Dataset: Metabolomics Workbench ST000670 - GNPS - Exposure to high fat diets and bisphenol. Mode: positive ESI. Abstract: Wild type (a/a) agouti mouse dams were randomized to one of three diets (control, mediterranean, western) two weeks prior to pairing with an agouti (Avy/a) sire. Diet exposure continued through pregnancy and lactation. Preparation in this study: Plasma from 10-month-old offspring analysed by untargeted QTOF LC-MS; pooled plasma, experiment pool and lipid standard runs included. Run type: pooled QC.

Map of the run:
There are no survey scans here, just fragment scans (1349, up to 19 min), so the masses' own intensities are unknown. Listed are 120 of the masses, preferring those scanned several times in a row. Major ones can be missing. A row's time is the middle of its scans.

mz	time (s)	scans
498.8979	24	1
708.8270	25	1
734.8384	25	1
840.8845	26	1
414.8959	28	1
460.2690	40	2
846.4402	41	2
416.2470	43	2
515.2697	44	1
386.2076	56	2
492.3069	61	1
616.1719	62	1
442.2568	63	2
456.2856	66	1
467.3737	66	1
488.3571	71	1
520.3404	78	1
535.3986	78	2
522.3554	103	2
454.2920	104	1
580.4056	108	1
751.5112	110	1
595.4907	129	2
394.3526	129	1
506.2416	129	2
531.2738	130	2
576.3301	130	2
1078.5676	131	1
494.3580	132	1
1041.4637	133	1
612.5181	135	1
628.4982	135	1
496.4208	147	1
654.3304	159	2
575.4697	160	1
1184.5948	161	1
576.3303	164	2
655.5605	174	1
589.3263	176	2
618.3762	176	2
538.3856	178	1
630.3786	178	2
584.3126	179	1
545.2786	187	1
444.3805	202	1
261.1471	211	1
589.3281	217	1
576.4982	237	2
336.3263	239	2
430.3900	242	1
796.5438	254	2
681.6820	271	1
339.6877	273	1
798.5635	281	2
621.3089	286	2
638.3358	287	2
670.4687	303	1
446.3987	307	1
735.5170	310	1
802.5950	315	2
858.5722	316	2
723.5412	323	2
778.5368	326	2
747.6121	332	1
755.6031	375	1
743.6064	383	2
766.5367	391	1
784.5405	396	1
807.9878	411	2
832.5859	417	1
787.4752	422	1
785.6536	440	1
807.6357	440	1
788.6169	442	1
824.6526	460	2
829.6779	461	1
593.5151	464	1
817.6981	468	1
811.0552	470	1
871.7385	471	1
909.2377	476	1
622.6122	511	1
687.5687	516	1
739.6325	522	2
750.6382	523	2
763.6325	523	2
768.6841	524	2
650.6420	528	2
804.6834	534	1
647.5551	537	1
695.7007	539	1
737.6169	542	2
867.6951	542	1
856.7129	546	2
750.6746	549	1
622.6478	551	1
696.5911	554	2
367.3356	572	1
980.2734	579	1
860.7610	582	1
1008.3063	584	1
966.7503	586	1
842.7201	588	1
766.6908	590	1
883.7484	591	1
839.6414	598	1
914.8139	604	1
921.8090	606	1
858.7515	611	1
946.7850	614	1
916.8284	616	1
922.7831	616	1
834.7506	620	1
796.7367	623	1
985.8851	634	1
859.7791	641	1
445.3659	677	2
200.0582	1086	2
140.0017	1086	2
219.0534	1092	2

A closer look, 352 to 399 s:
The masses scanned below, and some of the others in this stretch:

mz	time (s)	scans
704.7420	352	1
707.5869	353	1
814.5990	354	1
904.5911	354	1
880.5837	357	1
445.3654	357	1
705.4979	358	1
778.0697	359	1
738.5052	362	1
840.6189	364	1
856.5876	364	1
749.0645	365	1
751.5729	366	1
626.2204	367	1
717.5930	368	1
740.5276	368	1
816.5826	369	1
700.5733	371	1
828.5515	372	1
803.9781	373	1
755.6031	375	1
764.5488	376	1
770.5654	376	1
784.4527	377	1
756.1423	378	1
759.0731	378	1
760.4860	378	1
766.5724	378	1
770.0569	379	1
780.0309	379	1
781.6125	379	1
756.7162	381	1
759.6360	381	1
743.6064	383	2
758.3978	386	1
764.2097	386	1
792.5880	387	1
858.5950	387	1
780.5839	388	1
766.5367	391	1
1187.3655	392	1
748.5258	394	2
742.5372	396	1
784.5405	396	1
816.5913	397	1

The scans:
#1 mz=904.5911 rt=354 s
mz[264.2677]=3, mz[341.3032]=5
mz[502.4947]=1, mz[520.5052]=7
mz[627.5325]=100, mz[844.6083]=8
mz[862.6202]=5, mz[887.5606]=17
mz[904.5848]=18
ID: Fragments are those of a phosphatidylinositol. Mass fits PI 38:4, C47H83O13P, as [M+NH4]+. Sum composition; the individual chains are not resolved.
Peaks: 341.3032 C21H41O3+; 627.5325 C41H71O4+; 887.5606 C47H84O13P+ (loss of NH3); 904.5848 precursor

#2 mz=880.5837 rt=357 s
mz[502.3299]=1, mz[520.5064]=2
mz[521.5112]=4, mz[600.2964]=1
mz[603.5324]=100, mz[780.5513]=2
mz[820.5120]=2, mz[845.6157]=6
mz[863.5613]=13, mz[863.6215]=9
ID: C45H87NO13P+; most likely C45H83O13P as [M+NH4]+. No structure assigned. Likely class: Glycerophospholipids.
Peaks: 603.5324 C39H71O4+; 863.5613 C45H84O13P+ (loss of NH3)

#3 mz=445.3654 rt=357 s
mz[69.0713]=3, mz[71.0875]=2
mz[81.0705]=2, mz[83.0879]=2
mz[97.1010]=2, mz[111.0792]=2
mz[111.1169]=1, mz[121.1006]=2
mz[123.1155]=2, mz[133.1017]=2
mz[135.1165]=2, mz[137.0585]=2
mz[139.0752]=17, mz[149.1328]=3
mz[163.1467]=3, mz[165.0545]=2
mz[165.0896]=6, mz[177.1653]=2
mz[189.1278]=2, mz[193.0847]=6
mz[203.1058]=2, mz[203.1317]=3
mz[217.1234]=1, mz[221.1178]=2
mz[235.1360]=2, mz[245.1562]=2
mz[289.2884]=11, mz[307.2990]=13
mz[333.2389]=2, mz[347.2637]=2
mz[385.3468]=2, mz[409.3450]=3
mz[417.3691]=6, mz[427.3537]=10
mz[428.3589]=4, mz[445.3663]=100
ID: Ion formula C29H49O3+; adduct and structure open.
Peaks: 81.0705 C6H9+; 97.1010 C7H13+; 111.1169 C8H15+; 121.1006 C9H13+; 133.1017 C10H13+; 135.1165 C10H15+; 139.0752 C8H11O2+; 149.1328 C11H17+; 165.0545 C9H9O3+; 189.1278 C13H17O+; 193.0847 C11H13O3+; 203.1058 C13H15O2+; 217.1234 C14H17O2+; 221.1178 C13H17O3+; 289.2884 C21H37+ (loss of C8H12O3); 307.2990 C21H39O+ (loss of C8H10O2); 385.3468 C27H45O+ (loss of C2H4O2); 409.3450 C29H45O+ (loss of 2 H2O); 445.3663 precursor

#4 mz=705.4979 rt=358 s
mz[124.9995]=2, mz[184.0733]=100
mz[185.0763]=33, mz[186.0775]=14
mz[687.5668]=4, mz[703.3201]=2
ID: Probably SM 35:7;O2, C40H69N2O6P, as [M+H]+.
Peaks: 184.0733 C5H15NO4P+

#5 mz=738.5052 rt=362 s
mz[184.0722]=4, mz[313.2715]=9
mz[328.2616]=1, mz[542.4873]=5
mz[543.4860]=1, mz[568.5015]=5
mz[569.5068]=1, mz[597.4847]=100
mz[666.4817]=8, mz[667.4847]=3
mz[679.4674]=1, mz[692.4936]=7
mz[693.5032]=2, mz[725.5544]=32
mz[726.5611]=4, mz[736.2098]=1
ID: [M+H]+ of PE 36:5, C41H72NO8P (rule-based lipid annotation). Only the total of carbons and double bonds is known.
Peaks: 666.4817 C38H69NO6P+ (loss of C3H4O2)

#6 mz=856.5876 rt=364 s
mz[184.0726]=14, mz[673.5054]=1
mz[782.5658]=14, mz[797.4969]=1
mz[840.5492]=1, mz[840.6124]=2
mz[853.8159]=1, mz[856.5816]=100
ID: Level 3: PC 42:9 | C50H82NO8P | [M+H]+.
Peaks: 184.0726 C5H15NO4P+; 840.5492 C49H79NO8P+ (loss of CH4); 856.5816 precursor

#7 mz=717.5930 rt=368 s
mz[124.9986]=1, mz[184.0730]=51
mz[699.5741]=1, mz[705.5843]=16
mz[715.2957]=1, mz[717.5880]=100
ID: Level 3: SM 35:1;O2 | C40H81N2O6P | [M+H]+.
Peaks: 184.0730 C5H15NO4P+; 717.5880 precursor

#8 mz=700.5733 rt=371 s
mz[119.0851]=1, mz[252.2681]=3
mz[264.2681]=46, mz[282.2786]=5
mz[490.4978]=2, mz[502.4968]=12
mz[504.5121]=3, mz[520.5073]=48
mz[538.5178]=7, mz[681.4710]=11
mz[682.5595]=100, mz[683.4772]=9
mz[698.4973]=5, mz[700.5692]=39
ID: [M+H]+ of HexCer 18:1;O2/16:0, C40H77NO8 (rule-based lipid annotation).
Peaks: 264.2681 C18H34N+; 282.2786 C18H36NO+; 502.4968 C34H64NO+ (loss of C6H14O7); 520.5073 C34H66NO2+ (loss of C6H12O6); 538.5178 C34H68NO3+ (loss of C6H10O5); 682.5595 C40H76NO7+ (loss of H2O); 700.5692 precursor

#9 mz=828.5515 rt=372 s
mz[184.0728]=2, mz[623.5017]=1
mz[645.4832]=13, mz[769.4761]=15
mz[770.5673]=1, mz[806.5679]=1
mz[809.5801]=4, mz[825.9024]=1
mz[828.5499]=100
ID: C46H80NNaO8P+; most likely C46H80NO8P as [M+Na]+. No structure assigned. Likely class: Glycerophospholipids.
Peaks: 769.4761 C43H71NaO8P+ (loss of C3H9N); 828.5499 precursor

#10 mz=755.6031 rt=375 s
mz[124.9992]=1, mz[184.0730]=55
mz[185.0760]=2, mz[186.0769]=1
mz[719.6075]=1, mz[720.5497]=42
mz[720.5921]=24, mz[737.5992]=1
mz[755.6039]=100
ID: [M+H]+ of SM 38:3;O2, C43H83N2O6P (rule-based lipid annotation).
Peaks: 184.0730 C5H15NO4P+; 720.5921 C43H81N2O4P+•; 755.6039 precursor

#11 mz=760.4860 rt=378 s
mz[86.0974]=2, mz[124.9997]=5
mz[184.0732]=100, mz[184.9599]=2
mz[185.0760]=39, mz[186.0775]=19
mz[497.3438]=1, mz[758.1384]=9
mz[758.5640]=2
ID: Ion formula probably C41H72NNaO8P+. Likely class: Glycerophospholipids.

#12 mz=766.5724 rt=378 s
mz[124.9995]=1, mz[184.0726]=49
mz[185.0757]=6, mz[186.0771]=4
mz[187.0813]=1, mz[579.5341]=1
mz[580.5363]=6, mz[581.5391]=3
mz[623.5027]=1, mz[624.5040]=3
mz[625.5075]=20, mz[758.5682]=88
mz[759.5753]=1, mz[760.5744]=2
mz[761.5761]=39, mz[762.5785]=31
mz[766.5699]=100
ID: ether phosphatidylcholine; PC O-36:5; C44H80NO7P; [M+H]+.
Peaks: 184.0726 C5H15NO4P+; 766.5699 precursor

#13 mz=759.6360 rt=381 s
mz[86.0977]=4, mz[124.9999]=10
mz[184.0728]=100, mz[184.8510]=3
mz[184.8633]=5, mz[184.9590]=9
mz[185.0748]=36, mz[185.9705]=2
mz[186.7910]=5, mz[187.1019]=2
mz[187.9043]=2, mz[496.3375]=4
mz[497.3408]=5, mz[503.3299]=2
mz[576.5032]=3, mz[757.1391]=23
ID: Fragments are those of a sphingomyelin. Mass fits SM 38:1;O2, C43H87N2O6P, as [M+H]+.
Peaks: 124.9999 C2H6O4P+; 184.0728 C5H15NO4P+

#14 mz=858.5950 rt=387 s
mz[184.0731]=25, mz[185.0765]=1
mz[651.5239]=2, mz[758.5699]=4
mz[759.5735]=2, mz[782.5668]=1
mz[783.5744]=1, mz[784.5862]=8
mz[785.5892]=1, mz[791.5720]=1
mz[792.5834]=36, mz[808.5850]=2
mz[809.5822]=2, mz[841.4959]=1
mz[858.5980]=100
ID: Fragments are those of a phosphatidylcholine. Mass fits PC 42:8, C50H84NO8P, as [M+H]+.
Peaks: 184.0731 C5H15NO4P+; 808.5850 C46H83NO8P+ (loss of C4H2); 858.5980 precursor

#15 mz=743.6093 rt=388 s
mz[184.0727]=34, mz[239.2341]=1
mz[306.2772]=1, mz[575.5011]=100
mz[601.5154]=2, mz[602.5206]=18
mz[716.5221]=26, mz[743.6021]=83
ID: Ion formula probably C42H84N2O6P+.

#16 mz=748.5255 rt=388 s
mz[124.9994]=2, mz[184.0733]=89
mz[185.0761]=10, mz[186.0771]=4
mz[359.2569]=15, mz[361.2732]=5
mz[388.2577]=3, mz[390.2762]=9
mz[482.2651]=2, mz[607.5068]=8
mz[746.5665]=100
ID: Ion formula probably C43H75NO7P+.

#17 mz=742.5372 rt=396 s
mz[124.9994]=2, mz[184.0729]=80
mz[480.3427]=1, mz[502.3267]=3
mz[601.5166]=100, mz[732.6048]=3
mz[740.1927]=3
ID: Ion formula C41H77NO8P+; adduct and structure open. Likely class: Glycerophospholipids.
Peaks: 184.0729 C5H15NO4P+; 601.5166 C39H69O4+ (loss of C2H8NO4P)

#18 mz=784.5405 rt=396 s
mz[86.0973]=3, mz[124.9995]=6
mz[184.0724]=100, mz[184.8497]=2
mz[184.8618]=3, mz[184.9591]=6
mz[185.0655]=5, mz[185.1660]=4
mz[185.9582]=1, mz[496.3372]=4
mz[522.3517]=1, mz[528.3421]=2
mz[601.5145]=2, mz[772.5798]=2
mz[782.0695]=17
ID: Ion formula probably C43H79NO9P+.
Peaks: 124.9995 C2H6O4P+; 184.0724 C5H15NO4P+

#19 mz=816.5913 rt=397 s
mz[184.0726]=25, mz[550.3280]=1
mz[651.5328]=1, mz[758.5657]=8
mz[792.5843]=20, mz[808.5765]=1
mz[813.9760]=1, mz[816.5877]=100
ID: Level 3: PC O-40:8 | C48H82NO7P | [M+H]+.
Peaks: 184.0726 C5H15NO4P+; 758.5657 C46H79O6P+•; 816.5877 precursor

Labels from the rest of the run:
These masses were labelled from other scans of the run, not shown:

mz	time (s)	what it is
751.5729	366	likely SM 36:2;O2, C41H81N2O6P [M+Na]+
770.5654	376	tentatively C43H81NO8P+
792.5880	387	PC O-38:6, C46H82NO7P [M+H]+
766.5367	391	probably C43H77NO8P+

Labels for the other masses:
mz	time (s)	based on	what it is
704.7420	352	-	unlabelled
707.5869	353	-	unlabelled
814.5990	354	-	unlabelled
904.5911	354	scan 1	PI 38:4, C47H83O13P [M+NH4]+
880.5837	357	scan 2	probably C45H83O13P [M+NH4]+
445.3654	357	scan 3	C29H49O3+
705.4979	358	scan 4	likely SM 35:7;O2, C40H69N2O6P [M+H]+
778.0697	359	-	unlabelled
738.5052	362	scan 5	PE 36:5, C41H72NO8P [M+H]+
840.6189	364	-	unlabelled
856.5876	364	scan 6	PC 42:9, C50H82NO8P [M+H]+
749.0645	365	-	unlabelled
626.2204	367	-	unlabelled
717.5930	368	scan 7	SM 35:1;O2, C40H81N2O6P [M+H]+
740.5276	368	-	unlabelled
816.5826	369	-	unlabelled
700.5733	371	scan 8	HexCer 18:1;O2/16:0, C40H77NO8 [M+H]+
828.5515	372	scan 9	probably C46H80NO8P [M+Na]+
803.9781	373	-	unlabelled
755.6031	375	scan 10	SM 38:3;O2, C43H83N2O6P [M+H]+
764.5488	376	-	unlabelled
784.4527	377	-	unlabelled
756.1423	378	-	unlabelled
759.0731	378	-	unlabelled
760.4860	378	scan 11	tentatively C41H72NNaO8P+
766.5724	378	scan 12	PC O-36:5, C44H80NO7P [M+H]+
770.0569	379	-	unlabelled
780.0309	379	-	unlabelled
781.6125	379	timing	probably [M+Na]+ of the molecule that gives 759.6360 (SM 38:1;O2)
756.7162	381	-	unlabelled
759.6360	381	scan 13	SM 38:1;O2, C43H87N2O6P [M+H]+
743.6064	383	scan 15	tentatively C42H84N2O6P+
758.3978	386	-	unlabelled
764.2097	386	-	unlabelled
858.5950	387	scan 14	PC 42:8, C50H84NO8P [M+H]+
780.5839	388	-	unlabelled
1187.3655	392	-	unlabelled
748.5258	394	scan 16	tentatively C43H75NO7P+
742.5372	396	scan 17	C41H77NO8P+
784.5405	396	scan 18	tentatively C43H79NO9P+
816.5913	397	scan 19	PC O-40:8, C48H82NO7P [M+H]+

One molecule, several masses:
- At 381 s, 2 masses probably come from one molecule, SM 38:1;O2 (C43H87N2O6P): 759.6360 [M+H]+ and 781.6125 [M+Na]+.